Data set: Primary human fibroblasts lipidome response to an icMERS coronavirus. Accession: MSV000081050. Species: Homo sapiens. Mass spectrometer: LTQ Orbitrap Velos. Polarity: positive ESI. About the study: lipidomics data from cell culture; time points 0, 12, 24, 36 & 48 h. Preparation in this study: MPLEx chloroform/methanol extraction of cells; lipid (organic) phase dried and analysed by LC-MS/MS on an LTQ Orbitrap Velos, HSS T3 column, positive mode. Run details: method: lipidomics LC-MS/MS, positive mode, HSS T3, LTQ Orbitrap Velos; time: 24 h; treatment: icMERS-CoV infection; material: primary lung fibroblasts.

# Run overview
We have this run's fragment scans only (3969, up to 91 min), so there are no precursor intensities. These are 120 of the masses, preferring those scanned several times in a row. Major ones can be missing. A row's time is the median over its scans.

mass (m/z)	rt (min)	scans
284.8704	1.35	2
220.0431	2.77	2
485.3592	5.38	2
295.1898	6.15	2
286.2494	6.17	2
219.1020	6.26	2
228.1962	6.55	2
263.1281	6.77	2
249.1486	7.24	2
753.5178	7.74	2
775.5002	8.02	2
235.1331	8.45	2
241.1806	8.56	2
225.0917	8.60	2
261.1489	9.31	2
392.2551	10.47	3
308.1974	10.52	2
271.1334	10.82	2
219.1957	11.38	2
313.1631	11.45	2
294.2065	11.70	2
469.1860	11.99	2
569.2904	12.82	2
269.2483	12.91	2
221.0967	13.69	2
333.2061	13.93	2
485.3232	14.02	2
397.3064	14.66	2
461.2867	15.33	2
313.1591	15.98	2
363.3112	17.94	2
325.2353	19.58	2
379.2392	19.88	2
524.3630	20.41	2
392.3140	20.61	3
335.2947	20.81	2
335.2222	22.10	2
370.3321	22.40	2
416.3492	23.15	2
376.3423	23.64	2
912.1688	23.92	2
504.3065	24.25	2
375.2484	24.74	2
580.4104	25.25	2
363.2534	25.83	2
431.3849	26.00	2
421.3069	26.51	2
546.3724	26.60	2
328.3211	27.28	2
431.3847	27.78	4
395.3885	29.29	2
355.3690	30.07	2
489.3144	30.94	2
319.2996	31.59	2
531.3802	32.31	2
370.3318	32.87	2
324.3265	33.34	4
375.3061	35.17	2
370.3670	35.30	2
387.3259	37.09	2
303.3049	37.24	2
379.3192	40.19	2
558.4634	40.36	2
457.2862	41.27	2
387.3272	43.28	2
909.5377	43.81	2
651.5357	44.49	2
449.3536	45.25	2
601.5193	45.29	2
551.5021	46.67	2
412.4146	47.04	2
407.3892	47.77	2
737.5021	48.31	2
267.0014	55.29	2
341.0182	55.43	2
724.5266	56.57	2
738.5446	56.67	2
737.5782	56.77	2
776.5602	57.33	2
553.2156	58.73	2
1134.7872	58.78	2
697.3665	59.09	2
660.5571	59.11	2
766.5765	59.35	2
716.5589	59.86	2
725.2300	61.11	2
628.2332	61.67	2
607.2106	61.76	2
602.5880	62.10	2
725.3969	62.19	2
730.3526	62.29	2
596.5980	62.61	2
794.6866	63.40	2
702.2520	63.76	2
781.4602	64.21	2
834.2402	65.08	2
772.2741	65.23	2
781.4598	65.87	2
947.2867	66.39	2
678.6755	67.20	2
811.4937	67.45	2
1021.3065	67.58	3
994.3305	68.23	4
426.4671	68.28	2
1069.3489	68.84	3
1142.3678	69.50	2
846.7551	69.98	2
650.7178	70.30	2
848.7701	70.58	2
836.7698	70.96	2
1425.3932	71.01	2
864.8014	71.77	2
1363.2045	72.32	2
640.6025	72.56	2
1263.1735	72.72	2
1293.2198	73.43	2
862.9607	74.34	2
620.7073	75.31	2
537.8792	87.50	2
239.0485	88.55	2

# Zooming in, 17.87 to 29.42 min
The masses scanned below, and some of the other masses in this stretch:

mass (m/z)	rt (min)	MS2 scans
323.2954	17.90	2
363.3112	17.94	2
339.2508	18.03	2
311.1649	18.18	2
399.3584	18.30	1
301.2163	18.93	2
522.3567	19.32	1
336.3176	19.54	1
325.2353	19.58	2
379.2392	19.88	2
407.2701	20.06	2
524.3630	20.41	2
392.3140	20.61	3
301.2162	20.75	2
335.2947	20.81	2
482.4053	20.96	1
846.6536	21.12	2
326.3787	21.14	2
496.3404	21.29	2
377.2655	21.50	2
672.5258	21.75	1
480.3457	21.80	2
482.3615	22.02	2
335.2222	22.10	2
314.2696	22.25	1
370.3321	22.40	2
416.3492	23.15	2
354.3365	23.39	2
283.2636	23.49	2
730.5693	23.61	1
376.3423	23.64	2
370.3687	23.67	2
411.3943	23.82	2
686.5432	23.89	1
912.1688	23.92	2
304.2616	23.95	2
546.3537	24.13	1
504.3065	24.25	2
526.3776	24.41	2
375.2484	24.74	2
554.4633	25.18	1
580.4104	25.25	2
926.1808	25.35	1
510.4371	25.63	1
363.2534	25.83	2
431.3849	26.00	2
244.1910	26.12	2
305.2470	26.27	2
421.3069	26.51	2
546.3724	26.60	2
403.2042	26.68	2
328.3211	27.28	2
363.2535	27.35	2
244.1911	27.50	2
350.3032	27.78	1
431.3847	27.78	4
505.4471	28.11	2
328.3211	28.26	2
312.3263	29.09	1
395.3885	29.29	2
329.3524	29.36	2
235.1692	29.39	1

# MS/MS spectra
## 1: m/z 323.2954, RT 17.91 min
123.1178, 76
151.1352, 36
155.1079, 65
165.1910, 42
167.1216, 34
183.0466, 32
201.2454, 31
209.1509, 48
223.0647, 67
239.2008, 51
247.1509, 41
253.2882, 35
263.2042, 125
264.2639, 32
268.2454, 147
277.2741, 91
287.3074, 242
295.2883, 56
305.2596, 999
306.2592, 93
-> Ion formula probably C21H39O2+. A better scan would help confirm this. Some main peaks are unassigned, so the spectrum may be mixed.

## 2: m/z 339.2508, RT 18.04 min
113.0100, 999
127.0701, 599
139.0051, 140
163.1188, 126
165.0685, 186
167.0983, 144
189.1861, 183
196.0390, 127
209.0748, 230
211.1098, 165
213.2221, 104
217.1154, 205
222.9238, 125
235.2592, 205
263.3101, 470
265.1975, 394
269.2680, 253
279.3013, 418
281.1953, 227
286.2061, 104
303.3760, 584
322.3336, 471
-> Ion formula probably C18H36NaO4+. Some main peaks are unassigned, so the spectrum may be mixed.

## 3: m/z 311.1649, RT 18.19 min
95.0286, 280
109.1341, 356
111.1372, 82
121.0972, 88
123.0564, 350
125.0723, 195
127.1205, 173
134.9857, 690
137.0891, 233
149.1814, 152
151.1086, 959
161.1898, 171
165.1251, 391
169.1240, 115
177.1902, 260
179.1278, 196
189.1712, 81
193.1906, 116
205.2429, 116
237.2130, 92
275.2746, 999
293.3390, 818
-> The ion is C20H23O3+. A better scan would help confirm this. Some main peaks are unassigned, so the spectrum may be mixed.

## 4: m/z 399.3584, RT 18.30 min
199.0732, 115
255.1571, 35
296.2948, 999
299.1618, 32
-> [M+H]+ of C23H46N2O3; a weak lead is pendecamaine, CCCCCCCCCCCCCCCC(=O)NCCC[N+](C)(C)CC(=O)[O-] or something close to it. Estimated probability 0.52. Likely class: Carboxylic acids and derivatives.
Candidates for C23H46N2O3 [M+H]+, with the chance of each:
- 0.49 pendecamaine, CCCCCCCCCCCCCCCC(=O)NCCC[N+](C)(C)CC(=O)[O-]
- 0.51 not listed
Peaks:
- 296.2948 = C19H38NO+

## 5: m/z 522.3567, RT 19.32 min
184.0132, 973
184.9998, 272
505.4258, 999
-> The ion is C26H53NO7P+. Estimated probability 0.97. Likely class: Glycerophospholipids. This ion alone may not settle the call.
Peaks:
- 184.9998 = C7H6O4P+

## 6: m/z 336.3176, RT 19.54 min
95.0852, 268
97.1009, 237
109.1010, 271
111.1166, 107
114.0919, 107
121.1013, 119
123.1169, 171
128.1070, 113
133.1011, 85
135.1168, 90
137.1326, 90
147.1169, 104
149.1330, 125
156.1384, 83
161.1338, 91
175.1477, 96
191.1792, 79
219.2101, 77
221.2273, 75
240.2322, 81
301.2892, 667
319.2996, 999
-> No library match. No formula scored well. Low-mass fragments fit 135.1168 C10H15+, 133.1011 C10H13+, 123.1169 C9H15+, 121.1013 C9H13+, 114.0919 C6H12NO+, 111.1166 C8H15+, 109.1010 C8H13+, 97.1009 C7H13+, 95.0852 C7H11+.

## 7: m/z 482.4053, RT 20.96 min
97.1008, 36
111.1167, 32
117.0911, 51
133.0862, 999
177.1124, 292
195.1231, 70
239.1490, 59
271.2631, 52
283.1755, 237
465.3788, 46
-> C25H56NO7+; most likely C25H52O7 as [M+NH4]+. No structure assigned. Estimated probability 0.87. Likely class: Organooxygen compounds.
Candidates for C25H52O7 [M+NH4]+, with the chance of each:
- 0.24 CCCCCCCCCCCCCOCCOCCOCCOCCOCCOCCO
- 0.08 CCCCCCCCCCCC(C)OCCOCCOCCOCCOCCOCCO (in silico)
- 0.68 not listed
Peaks:
- 117.0911 = C6H13O2+
- 195.1231 = C8H19O5+
- 239.1490 = C10H23O6+
- 283.1755 = C12H27O7+
- 465.3788 = C25H53O7+

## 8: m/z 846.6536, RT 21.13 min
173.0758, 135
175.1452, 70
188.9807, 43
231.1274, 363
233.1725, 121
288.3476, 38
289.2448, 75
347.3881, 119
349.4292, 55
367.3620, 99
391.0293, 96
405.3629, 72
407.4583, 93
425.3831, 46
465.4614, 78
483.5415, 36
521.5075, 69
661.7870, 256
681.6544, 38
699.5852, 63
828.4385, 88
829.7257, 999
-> Ion formula probably C43H92NO14+. A better scan would help confirm this. Some main peaks are unassigned, so the spectrum may be mixed.

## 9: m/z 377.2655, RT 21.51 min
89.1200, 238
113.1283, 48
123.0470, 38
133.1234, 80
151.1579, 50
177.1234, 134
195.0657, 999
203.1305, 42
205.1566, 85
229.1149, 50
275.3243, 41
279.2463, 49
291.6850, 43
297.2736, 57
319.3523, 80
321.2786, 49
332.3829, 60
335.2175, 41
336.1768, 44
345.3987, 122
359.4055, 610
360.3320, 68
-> Ion formula probably C21H38NaO4+. A better scan would help confirm this.

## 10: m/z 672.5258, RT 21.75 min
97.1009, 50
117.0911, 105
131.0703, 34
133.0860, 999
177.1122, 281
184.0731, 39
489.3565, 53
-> C34H74NO11+; most likely C34H70O11 as [M+NH4]+. No structure assigned. Estimated probability 0.93. Likely class: Organooxygen compounds.
Candidates for C34H70O11 [M+NH4]+, with the chance of each:
- 0.49 CCCCCCCCCCCCCCOCCOCCOCCOCCOCCOCCOCCOCCOCCOCCO
- 0.51 not listed
Peaks:
- 97.1009 = C7H13+
- 117.0911 = C6H13O2+
- 133.0860 = C6H13O3+
- 177.1122 = C8H17O4+

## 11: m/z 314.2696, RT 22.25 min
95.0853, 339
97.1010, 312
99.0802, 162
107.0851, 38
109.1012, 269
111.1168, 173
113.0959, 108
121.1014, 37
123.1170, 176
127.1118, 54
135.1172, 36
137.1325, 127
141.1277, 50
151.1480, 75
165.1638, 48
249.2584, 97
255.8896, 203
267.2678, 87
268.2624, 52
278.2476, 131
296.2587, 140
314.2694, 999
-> C18H36NO3+; most likely C18H35NO3 as [M+H]+. No structure assigned. Estimated probability 0.81.
Peaks:
- 95.0853 = C7H11+
- 97.1010 = C7H13+
- 99.0802 = C6H11O+
- 107.0851 = C8H11+
- 109.1012 = C8H13+
- 111.1168 = C8H15+
- 113.0959 = C7H13O+
- 121.1014 = C9H13+
- 123.1170 = C9H15+
- 127.1118 = C8H15O+
- 135.1172 = C10H15+
- 137.1325 = C10H17+
- 141.1277 = C9H17O+
- 151.1480 = C11H19+
- 165.1638 = C12H21+
- 268.2624 = C17H34NO+
- 278.2476 = C18H32NO+
- 296.2587 = C18H34NO2+
- 314.2694 = C18H36NO3+ (precursor)

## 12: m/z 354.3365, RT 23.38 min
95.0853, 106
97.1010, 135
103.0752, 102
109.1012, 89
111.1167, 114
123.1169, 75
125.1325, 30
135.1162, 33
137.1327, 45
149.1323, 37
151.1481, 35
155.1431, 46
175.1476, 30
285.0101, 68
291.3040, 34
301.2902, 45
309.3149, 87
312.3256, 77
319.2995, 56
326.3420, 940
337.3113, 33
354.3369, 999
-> The ion is C22H44NO2+. Estimated probability 0.99.
Peaks:
- 95.0853 = C7H11+
- 97.1010 = C7H13+
- 103.0752 = C5H11O2+
- 109.1012 = C8H13+
- 111.1167 = C8H15+
- 123.1169 = C9H15+
- 137.1327 = C10H17+
- 155.1431 = C10H19O+
- 301.2902 = C22H37+
- 309.3149 = C21H41O+
- 312.3256 = C20H42NO+
- 319.2995 = C22H39O+
- 326.3420 = C21H44NO+
- 354.3369 = C22H44NO2+ (precursor)

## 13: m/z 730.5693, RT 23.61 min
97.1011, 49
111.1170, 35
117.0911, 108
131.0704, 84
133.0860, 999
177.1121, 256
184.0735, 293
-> [M+NH4]+ of C37H76O12; a weak lead is CCCCCCCCCCCCCCCOCCOCCOCCOCCOCCOCCOCCOCCOCCOCCOCCO or something close to it. Estimated probability 0.54. Likely class: Organooxygen compounds.
Peaks:
- 97.1011 = C7H13+
- 117.0911 = C6H13O2+
- 131.0704 = C6H11O3+
- 133.0860 = C6H13O3+
- 177.1121 = C8H17O4+

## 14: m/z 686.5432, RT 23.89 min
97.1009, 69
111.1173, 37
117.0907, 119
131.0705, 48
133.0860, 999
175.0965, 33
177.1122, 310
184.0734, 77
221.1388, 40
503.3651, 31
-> [M+NH4]+ of C35H72O11; a weak lead is CCCCCCCCCCCCCCCOCCOCCOCCOCCOCCOCCOCCOCCOCCOCCO or something close to it. Estimated probability 0.51. Likely class: Organooxygen compounds.
Peaks:
- 97.1009 = C7H13+
- 117.0907 = C6H13O2+
- 131.0705 = C6H11O3+
- 133.0860 = C6H13O3+
- 177.1122 = C8H17O4+

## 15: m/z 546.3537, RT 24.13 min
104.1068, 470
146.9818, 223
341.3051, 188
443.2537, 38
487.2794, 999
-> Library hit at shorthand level: LPC 18:0 | C26H54NO7P | [M+Na]+. Class: lysophosphatidylcholine.
Peaks:
- 104.1068 = C5H14NO+
- 146.9818 = C2H5NaO4P+
- 341.3051 = C21H41O3+
- 443.2537 = C21H41NaO6P+
- 487.2794 = C23H45NaO7P+

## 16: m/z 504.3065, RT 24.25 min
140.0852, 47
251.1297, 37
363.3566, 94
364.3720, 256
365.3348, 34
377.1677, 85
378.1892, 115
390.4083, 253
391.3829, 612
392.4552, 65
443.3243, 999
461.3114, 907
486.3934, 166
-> The ion is C23H48NNaO7P+. A better scan would help confirm this. Some main peaks are unassigned, so the spectrum may be mixed.

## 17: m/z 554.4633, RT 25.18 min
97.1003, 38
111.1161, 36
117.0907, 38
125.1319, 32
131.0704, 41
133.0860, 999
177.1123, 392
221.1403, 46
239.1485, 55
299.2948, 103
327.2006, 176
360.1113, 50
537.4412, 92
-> [M+NH4]+ of C29H60O8; a weak lead is CCCCCCCCCCCCCCCOCCOCCOCCOCCOCCOCCOCCO or something close to it. Estimated probability 0.51. Likely class: Organooxygen compounds.
Candidates for C29H60O8 [M+NH4]+, with the chance of each:
- 0.48 CCCCCCCCCCCCCCCOCCOCCOCCOCCOCCOCCOCCO
- 0.52 not listed
Peaks:
- 131.0704 = C6H11O3+
- 239.1485 = C10H23O6+
- 299.2948 = C19H39O2+
- 327.2006 = C14H31O8+

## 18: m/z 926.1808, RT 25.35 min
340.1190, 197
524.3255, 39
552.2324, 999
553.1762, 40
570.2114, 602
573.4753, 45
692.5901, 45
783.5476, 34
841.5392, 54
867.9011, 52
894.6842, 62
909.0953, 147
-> Ion formula probably C28H47N7O20P3S+. Estimated probability 0.57.

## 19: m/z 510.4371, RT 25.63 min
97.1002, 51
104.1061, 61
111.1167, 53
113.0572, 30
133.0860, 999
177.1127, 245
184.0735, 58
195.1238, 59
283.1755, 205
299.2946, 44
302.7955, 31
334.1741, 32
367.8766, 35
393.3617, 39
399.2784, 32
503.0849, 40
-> [M+NH4]+ of C27H56O7; a weak lead is CCCCCCCCCCCCCCCOCCOCCOCCOCCOCCOCCO or something close to it. Estimated probability 0.52. Likely class: Organooxygen compounds.
Candidates for C27H56O7 [M+NH4]+, with the chance of each:
- 0.39 CCCCCCCCCCCCCCCOCCOCCOCCOCCOCCOCCO
- 0.61 not listed
Peaks:
- 111.1167 = C8H15+
- 195.1238 = C8H19O5+
- 283.1755 = C12H27O7+

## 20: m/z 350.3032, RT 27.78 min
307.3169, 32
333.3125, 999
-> Ion formula probably C20H41NNaO2+. This ion alone may not settle the call. Some main peaks are unassigned, so the spectrum may be mixed.

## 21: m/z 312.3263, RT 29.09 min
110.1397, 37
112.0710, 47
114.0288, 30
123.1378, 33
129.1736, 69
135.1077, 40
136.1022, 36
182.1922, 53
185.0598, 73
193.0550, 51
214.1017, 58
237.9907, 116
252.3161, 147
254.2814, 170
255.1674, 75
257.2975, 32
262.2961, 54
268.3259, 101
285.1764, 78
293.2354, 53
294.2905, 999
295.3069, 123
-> Ion formula probably C20H42NO+. Estimated probability 0.83.

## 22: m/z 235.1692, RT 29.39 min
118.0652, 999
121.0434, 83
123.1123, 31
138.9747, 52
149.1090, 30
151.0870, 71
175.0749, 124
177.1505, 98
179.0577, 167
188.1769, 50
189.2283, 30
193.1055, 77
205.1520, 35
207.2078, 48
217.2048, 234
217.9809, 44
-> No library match. No formula scored well.

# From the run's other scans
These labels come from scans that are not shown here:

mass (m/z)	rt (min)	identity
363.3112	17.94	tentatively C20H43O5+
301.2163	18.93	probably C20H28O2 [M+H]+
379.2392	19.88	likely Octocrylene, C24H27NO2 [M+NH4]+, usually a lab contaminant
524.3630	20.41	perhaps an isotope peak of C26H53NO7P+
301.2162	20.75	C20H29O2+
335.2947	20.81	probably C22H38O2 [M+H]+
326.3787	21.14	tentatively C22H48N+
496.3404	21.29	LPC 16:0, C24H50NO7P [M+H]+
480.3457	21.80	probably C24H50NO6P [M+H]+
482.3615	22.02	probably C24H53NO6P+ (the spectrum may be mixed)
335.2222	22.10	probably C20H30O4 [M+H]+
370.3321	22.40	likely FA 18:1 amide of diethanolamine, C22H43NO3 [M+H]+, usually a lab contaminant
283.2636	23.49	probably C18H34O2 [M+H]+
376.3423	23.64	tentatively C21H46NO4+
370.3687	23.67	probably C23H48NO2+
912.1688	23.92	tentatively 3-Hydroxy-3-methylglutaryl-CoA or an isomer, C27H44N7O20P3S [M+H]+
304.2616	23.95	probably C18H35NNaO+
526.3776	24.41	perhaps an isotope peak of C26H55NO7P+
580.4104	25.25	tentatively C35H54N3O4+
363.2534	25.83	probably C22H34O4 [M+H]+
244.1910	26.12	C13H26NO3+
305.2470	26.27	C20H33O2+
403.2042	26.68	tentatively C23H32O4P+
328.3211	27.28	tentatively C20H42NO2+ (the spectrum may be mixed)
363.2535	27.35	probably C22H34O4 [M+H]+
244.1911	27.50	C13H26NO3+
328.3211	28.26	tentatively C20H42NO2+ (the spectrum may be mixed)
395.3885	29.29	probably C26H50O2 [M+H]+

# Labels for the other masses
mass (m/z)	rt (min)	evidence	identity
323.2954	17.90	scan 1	tentatively C21H39O2+ (the spectrum may be mixed)
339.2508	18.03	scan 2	tentatively C18H36NaO4+ (the spectrum may be mixed)
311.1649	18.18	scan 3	probably C20H23O3+ (the spectrum may be mixed)
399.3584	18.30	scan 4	tentatively pendecamaine or an isomer, C23H46N2O3 [M+H]+, usually a lab contaminant
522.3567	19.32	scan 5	probably C26H53NO7P+
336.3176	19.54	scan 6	unknown
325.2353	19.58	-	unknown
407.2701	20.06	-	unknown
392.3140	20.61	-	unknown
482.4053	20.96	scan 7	probably C25H52O7 [M+NH4]+
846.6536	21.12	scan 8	tentatively C43H92NO14+ (the spectrum may be mixed)
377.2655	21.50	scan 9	tentatively C21H38NaO4+
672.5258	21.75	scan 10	probably C34H70O11 [M+NH4]+
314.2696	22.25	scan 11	probably C18H35NO3 [M+H]+
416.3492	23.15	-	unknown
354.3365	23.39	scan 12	C22H44NO2+
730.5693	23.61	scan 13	tentatively CCCCCCCCCCCCCCCOCCOCCOCCOCCOCCOCCOCCOCCOCCOCCOCCO or an isomer, C37H76O12 [M+NH4]+, usually a lab contaminant
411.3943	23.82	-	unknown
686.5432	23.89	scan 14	tentatively CCCCCCCCCCCCCCCOCCOCCOCCOCCOCCOCCOCCOCCOCCOCCO or an isomer, C35H72O11 [M+NH4]+, usually a lab contaminant
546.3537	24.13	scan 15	putatively LPC 18:0, C26H54NO7P [M+Na]+
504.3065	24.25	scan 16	probably C23H48NNaO7P+ (the spectrum may be mixed)
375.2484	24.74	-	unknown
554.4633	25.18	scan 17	tentatively CCCCCCCCCCCCCCCOCCOCCOCCOCCOCCOCCOCCO or an isomer, C29H60O8 [M+NH4]+, usually a lab contaminant
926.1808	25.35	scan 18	tentatively C28H47N7O20P3S+
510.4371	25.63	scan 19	tentatively CCCCCCCCCCCCCCCOCCOCCOCCOCCOCCOCCO or an isomer, C27H56O7 [M+NH4]+, usually a lab contaminant
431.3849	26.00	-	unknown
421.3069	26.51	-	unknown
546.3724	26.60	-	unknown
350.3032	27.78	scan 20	tentatively C20H41NNaO2+ (the spectrum may be mixed)
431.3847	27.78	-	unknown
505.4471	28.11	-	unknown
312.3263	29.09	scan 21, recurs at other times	tentatively C20H42NO+ (perhaps background, or a peak's tail)
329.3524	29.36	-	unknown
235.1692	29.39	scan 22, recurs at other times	unknown (perhaps background, or a peak's tail)